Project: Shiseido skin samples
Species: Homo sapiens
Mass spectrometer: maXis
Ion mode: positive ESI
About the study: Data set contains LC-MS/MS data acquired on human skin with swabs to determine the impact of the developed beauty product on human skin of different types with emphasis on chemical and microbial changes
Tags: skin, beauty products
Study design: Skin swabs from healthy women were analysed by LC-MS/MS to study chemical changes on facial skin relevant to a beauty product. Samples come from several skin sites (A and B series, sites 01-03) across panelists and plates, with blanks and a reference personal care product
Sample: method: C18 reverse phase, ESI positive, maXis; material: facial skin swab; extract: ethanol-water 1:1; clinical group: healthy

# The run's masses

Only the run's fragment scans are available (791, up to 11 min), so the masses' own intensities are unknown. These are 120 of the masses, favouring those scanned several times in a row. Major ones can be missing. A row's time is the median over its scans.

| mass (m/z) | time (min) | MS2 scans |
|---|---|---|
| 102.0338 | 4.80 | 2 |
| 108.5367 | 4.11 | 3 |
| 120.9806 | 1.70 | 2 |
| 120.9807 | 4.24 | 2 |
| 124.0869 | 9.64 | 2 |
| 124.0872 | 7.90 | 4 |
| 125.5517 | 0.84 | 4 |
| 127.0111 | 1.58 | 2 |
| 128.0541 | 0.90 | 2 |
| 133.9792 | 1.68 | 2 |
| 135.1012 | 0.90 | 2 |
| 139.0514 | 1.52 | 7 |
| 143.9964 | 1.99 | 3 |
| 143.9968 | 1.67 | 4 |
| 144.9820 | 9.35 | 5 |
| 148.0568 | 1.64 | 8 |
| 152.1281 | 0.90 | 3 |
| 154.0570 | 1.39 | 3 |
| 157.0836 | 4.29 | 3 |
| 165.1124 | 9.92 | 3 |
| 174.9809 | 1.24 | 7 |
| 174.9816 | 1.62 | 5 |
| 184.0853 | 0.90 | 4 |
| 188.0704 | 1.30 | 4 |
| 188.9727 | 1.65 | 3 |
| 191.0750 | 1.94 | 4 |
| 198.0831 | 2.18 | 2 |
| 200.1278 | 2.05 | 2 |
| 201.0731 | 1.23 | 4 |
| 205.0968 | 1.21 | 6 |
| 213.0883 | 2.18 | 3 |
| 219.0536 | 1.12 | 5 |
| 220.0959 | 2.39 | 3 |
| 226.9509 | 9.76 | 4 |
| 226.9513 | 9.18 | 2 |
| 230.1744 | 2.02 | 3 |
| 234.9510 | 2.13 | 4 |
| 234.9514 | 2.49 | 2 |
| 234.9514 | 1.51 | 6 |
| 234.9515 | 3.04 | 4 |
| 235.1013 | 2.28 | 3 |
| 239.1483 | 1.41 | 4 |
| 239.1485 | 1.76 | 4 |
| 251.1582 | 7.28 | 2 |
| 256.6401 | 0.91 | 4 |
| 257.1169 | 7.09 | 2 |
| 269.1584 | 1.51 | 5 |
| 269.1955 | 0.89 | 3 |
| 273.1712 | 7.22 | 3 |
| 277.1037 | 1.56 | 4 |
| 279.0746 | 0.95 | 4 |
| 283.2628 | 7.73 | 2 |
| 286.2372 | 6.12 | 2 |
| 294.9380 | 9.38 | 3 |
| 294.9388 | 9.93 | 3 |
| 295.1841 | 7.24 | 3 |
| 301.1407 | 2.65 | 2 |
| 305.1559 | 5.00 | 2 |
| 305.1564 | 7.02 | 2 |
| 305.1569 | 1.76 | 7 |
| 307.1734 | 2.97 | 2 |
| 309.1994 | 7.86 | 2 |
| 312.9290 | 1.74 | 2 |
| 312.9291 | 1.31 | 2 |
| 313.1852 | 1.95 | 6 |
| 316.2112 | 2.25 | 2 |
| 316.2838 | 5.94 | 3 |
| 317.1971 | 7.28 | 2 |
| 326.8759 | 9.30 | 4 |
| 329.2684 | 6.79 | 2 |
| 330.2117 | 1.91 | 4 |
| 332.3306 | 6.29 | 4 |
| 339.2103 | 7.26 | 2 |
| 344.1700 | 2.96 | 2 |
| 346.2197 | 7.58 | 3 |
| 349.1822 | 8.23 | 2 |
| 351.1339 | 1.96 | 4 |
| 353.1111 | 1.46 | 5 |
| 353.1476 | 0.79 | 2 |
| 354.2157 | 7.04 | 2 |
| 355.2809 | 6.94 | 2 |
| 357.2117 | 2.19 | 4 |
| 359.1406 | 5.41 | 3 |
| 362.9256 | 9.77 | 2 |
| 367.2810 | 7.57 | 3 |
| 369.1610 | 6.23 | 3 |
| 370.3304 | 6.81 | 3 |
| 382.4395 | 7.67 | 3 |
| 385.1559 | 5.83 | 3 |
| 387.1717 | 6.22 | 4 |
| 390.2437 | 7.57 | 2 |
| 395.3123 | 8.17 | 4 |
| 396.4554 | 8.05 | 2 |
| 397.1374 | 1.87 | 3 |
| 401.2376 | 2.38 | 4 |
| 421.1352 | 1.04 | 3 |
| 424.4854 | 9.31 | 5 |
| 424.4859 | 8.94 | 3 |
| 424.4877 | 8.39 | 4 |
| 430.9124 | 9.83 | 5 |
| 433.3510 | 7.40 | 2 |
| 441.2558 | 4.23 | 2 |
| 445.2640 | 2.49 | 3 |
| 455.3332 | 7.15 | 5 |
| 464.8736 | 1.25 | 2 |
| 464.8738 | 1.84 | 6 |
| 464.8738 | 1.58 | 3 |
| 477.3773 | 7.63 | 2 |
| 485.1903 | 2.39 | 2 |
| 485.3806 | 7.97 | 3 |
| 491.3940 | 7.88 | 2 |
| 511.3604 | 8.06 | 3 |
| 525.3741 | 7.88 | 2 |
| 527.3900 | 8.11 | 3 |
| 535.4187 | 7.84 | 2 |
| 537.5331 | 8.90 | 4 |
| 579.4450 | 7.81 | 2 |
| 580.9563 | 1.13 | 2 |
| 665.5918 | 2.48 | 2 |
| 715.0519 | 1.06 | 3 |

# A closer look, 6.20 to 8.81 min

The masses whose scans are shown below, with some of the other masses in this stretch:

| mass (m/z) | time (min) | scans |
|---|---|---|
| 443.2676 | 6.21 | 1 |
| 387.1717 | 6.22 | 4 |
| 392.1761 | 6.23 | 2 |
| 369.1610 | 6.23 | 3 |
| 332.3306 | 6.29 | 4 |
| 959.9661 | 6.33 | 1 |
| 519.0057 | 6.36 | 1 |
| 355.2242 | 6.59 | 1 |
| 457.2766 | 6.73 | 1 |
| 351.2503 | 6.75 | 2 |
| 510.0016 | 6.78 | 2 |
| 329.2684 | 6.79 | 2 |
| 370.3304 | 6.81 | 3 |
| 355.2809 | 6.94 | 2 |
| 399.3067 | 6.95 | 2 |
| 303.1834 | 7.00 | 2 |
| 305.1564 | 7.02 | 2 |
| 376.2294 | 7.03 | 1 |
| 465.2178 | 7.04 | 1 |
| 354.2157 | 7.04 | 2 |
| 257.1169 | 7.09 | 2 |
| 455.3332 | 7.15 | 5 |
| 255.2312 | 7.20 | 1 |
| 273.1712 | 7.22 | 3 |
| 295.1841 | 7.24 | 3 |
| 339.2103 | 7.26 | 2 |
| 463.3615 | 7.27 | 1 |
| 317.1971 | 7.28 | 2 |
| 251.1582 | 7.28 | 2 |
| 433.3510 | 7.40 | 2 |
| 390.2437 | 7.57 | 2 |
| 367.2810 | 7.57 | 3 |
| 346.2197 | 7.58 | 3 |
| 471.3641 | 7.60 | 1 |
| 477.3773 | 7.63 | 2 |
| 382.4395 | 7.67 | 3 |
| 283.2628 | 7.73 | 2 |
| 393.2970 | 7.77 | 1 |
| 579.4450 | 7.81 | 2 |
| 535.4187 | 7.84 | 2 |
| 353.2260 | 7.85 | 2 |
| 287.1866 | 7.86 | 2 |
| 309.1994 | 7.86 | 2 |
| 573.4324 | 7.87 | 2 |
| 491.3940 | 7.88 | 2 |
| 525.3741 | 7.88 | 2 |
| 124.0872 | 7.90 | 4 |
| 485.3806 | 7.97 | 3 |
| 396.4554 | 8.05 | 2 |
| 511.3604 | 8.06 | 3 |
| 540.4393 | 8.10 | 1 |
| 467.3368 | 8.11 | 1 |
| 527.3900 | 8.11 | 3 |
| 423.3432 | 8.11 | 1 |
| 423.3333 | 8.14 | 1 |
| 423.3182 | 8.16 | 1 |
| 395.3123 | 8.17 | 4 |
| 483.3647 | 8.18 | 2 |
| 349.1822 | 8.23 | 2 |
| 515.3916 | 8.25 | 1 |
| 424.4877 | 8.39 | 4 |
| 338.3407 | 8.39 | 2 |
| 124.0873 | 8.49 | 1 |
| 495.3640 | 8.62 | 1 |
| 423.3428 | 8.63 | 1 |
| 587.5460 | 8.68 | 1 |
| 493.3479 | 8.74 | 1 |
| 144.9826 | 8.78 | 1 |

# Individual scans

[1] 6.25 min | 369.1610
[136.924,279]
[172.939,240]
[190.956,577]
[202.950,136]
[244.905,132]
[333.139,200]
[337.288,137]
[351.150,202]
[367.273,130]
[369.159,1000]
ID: Precursor loses H2O to 351.150, 2 H2O to 333.139.

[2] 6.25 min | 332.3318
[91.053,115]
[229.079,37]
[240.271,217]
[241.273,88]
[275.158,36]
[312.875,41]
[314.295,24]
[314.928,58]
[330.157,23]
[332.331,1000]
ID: [M]+ of C23H42N: Benzyl-dimethyl-tetradecylammonium, CCCCCCCCCCCCCC[N+](C)(C)Cc1ccccc1, or an isomer much like it. Likely class: Benzene and substituted derivatives. This scan alone may not settle the call.
Peak formulas, by exact mass: 91.053 C7H7+ | 240.271 C16H34N+ | 332.331 precursor
Chance of each structure: Benzyl-dimethyl-tetradecylammonium, CCCCCCCCCCCCCC[N+](C)(C)Cc1ccccc1 as [M]+ (0.39) | Piptamine(antibiotic), CCCCCCCCCCCCCCCN(C)Cc1ccccc1 as [M+H]+ (0.04) | other (0.57)

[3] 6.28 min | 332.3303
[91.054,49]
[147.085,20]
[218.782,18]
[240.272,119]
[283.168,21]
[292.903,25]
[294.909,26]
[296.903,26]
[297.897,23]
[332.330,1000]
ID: Tentative composition C23H42N+.

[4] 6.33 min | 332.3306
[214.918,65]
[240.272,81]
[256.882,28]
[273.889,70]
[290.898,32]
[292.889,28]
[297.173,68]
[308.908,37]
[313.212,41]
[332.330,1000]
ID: Tentative composition C23H42N+. This scan alone may not settle the call.

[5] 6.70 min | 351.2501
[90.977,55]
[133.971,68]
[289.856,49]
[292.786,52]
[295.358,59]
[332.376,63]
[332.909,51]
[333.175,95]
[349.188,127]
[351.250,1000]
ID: Ion formula C19H36NaO4+; adduct and structure open. This ion alone may not settle the call.

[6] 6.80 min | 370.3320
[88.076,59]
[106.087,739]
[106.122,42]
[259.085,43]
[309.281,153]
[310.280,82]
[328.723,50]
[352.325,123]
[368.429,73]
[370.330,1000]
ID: Likely the lipid FA 18:1 amide of diethanolamine (C22H43NO3, [M+H]+).
Peak formulas, by exact mass: 88.076 C4H10NO+ | 106.087 C4H12NO2+ | 309.281 C20H37O2+ | 352.325 C22H42NO2+ | 370.330 precursor

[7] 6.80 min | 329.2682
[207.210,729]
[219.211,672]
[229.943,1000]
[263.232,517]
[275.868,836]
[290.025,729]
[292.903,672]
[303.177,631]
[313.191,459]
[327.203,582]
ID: Ion formula C19H37O4+; adduct and structure open. This scan alone may not settle the call. Much of the strong signal is not assigned to this ion.

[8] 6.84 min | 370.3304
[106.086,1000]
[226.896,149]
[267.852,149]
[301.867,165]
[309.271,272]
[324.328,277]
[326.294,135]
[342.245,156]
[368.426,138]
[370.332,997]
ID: Tentative composition C22H44NO3+.

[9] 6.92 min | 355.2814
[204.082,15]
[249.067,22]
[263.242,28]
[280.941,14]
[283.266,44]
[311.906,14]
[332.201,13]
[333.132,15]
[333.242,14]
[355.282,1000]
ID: Tentative composition C21H39O4+. This scan alone may not settle the call.

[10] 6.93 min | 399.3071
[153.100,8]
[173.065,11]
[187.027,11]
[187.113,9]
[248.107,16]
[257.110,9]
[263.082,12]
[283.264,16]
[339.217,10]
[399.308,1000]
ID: Ion formula C21H44NaO5+; adduct and structure open. This ion alone may not settle the call.

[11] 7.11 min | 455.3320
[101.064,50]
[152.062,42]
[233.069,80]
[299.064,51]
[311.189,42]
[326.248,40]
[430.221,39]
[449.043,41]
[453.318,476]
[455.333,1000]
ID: Tentative composition C24H48NaO6+. This ion alone may not settle the call.

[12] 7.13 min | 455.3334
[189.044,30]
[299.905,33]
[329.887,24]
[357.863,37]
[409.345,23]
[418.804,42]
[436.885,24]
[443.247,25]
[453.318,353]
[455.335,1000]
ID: Tentative composition C24H48NaO6+. This ion alone may not settle the call.

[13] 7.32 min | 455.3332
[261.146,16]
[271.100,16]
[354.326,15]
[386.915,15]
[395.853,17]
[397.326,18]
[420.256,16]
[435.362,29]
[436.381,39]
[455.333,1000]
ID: Ion formula C24H48NaO6+; adduct and structure open. This ion alone may not settle the call.

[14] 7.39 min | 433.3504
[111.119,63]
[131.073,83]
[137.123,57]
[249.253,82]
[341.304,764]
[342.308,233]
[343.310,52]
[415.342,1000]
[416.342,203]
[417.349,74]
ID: Tentative composition C24H49O6+. This scan alone may not settle the call.
Peak formulas, by exact mass: 341.304 C21H41O3+ | 415.342 C24H47O5+
Chance of each structure for C24H48O6 [M+H]+: 3-(2,3-Dihydroxypropoxy)-2-hydroxypropyl stearate, CCCCCCCCCCCCCCCCCC(=O)OCC(O)COCC(O)CO (0.30) | CC(C)CCCCCCCCCCCCCCC(=O)OCC(O)COCC(O)CO (0.05) | other (0.65)

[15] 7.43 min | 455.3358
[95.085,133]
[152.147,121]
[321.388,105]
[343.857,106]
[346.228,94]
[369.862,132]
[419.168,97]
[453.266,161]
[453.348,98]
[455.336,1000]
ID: Tentative composition C24H48NaO6+. This ion alone may not settle the call.

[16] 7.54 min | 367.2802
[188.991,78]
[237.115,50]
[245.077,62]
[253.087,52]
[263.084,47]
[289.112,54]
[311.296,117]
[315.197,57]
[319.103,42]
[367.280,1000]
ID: Tentative composition C20H40NaO4+. This ion alone may not settle the call.

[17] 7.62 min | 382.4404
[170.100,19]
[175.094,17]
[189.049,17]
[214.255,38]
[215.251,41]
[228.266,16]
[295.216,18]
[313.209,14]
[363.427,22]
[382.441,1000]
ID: Tentative composition C26H56N+. This scan alone may not settle the call.

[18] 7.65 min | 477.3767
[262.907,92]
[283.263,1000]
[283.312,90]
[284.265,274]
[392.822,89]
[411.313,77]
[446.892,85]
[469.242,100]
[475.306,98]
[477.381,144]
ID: [M+H]+ of C26H52O7; a weak lead is CCCCCCCCCCCCCCCC(=O)OCCOCCOCCOCCOCCO or something close to it. Likely class: Fatty Acyls. This scan alone may not settle the call.
Peak formulas, by exact mass: 283.263 C18H35O2+ | 411.313 C24H43O5+ | 477.381 precursor

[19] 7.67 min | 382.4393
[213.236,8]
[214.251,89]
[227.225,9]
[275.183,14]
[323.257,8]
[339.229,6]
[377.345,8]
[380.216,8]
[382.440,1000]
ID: Tentative composition C26H56N+.

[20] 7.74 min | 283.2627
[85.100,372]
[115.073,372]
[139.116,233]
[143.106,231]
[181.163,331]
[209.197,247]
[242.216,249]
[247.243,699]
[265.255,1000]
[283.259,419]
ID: Ion formula C18H35O2+; adduct and structure open.

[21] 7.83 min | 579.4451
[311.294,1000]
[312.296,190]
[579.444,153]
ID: Tentative composition C31H63O9+.
Peak formulas, by exact mass: 311.294 C20H39O2+ | 579.444 precursor
Chance of each structure for C31H62O9 [M+H]+: CCCCCCCCCCCCCCCCCC(=O)OCCOCC(COCCOCCOCCO)OCCO (in silico) (0.10) | other (0.90)

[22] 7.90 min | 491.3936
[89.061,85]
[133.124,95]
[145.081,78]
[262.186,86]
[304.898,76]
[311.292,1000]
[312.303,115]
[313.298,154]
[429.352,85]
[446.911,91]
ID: Tentative composition C27H55O7+.
Peak formulas, by exact mass: 133.124 C7H17O2+ | 311.292 C20H39O2+
Chance of each structure for C27H54O7 [M+H]+: 2-[2,3-bis(2-hydroxyethoxy)propoxy]ethyl octadecanoate, CCCCCCCCCCCCCCCCCC(=O)OCCOCC(COCCO)OCCO (0.31) | other (0.69)

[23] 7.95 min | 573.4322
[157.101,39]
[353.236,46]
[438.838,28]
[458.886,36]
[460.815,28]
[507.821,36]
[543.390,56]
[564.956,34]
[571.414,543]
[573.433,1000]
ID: Ion formula C30H62NaO8+; adduct and structure open. This ion alone may not settle the call.

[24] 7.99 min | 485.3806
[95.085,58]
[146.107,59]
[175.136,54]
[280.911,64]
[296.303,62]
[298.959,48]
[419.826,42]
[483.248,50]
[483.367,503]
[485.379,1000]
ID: Tentative composition C26H54NaO6+. This ion alone may not settle the call.

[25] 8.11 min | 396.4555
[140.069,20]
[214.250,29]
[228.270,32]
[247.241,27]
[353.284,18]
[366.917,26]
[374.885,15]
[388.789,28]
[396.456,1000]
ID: Tentative composition C27H58N+.

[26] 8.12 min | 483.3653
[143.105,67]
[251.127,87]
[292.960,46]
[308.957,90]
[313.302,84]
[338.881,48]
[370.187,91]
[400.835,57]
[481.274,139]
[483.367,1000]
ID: Tentative composition C26H52NaO6+. This ion alone may not settle the call.

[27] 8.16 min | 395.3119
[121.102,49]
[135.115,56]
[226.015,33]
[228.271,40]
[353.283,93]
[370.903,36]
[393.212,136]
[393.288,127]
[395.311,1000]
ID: Tentative composition C24H43O4+. This scan alone may not settle the call.

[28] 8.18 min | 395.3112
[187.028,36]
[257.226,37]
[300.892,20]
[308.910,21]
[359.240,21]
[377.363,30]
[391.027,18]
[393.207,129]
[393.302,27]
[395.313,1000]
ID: Tentative composition C24H43O4+. This scan alone may not settle the call.

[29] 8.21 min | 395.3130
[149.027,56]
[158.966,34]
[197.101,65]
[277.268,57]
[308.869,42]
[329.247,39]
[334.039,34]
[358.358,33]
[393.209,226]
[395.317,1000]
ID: Tentative composition C24H43O4+. This scan alone may not settle the call.

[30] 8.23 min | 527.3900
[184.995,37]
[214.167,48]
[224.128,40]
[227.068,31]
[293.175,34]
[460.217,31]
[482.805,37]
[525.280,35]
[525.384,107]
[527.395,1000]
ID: Tentative composition C28H56NaO7+. This ion alone may not settle the call.

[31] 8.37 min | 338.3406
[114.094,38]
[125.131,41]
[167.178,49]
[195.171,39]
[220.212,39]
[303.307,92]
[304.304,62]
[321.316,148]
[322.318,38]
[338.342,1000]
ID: Tentatively the lipid FA 22:1 amide (C22H43NO, [M+H]+).
Peak formulas, by exact mass: 125.131 C9H17+ | 167.178 C12H23+ | 303.307 C22H39+ | 321.316 C22H41O+ | 338.342 precursor

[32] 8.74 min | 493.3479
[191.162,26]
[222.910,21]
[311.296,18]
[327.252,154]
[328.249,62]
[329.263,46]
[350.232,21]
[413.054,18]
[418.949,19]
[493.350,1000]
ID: Ion formula C27H50NaO6+; adduct and structure open. This scan alone may not settle the call.

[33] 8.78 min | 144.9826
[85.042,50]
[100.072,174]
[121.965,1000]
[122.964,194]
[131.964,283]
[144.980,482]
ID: Tentative composition C5H2N2NaS+. This scan alone may not settle the call. Much of the strong signal is not assigned to this ion.

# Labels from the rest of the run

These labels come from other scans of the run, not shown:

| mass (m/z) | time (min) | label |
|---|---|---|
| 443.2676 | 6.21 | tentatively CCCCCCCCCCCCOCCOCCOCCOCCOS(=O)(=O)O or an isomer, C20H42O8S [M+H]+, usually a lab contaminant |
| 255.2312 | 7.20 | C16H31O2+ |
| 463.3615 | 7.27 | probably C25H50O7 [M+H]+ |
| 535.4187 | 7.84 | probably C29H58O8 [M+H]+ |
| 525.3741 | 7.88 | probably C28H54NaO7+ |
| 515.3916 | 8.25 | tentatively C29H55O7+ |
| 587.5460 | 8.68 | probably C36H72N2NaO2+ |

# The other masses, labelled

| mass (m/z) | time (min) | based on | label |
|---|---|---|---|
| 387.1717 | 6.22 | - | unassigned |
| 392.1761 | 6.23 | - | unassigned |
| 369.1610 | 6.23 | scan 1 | unassigned |
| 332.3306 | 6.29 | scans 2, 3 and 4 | likely Benzyl-dimethyl-tetradecylammonium or an isomer, C23H42N [M]+, usually a lab contaminant |
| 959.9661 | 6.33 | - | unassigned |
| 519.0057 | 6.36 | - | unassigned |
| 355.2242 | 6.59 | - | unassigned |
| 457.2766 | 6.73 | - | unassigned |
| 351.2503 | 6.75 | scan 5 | probably C19H36NaO4+ |
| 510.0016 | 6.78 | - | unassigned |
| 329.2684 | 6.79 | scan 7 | probably C19H37O4+ (the spectrum may be mixed) |
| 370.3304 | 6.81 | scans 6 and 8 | likely FA 18:1 amide of diethanolamine, C22H43NO3 [M+H]+, usually a lab contaminant |
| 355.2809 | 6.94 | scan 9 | tentatively C21H39O4+, in a PEG-type series, so probably a contaminant |
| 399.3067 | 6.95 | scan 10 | probably C21H44NaO5+, in a PEG-type series, so probably a contaminant |
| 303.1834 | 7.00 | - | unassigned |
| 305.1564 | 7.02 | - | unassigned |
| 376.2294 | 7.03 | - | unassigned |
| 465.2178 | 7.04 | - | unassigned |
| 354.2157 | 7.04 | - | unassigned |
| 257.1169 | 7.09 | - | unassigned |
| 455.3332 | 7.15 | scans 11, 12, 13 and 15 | tentatively C24H48NaO6+ |
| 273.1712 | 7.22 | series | likely an ethoxylated polymer, in a series with steps of C2H4O |
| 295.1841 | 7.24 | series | likely an ethoxylated polymer, in a series with steps of C2H4O |
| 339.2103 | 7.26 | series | likely an ethoxylated polymer, in a series with steps of C2H4O |
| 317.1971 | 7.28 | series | likely an ethoxylated polymer, in a series with steps of C2H4O |
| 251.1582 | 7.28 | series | likely an ethoxylated polymer, in a series with steps of C2H4O |
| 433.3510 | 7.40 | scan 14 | tentatively C24H49O6+ |
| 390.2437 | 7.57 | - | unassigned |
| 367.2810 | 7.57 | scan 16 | tentatively C20H40NaO4+ |
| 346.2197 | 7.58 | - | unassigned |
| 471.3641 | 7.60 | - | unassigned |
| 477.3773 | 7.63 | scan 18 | tentatively CCCCCCCCCCCCCCCC(=O)OCCOCCOCCOCCOCCO or an isomer, C26H52O7 [M+H]+, usually a lab contaminant |
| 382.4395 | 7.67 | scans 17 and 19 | tentatively C26H56N+ |
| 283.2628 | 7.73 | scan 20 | probably C18H35O2+ |
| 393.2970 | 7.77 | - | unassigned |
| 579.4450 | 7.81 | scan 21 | tentatively C31H63O9+ |
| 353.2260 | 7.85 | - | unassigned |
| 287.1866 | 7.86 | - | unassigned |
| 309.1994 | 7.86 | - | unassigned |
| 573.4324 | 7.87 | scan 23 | probably C30H62NaO8+ |
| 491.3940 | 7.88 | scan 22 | tentatively C27H55O7+ |
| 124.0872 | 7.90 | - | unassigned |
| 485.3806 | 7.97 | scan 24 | tentatively C26H54NaO6+ |
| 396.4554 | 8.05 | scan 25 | tentatively C27H58N+ |
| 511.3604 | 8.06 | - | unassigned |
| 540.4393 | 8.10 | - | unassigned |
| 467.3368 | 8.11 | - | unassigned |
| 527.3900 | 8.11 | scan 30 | tentatively C28H56NaO7+ |
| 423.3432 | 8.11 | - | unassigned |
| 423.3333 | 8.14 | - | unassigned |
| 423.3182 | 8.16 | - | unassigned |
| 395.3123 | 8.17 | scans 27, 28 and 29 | tentatively C24H43O4+ |
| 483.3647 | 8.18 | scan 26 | tentatively C26H52NaO6+ |
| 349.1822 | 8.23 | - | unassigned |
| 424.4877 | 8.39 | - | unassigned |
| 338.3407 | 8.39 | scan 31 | tentatively FA 22:1 amide, C22H43NO [M+H]+, usually a lab contaminant |
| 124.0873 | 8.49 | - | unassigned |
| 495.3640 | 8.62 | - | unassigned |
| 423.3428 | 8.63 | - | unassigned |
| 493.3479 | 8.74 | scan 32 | probably C27H50NaO6+ |
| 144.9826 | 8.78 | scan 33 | tentatively C5H2N2NaS+ (the spectrum may be mixed) |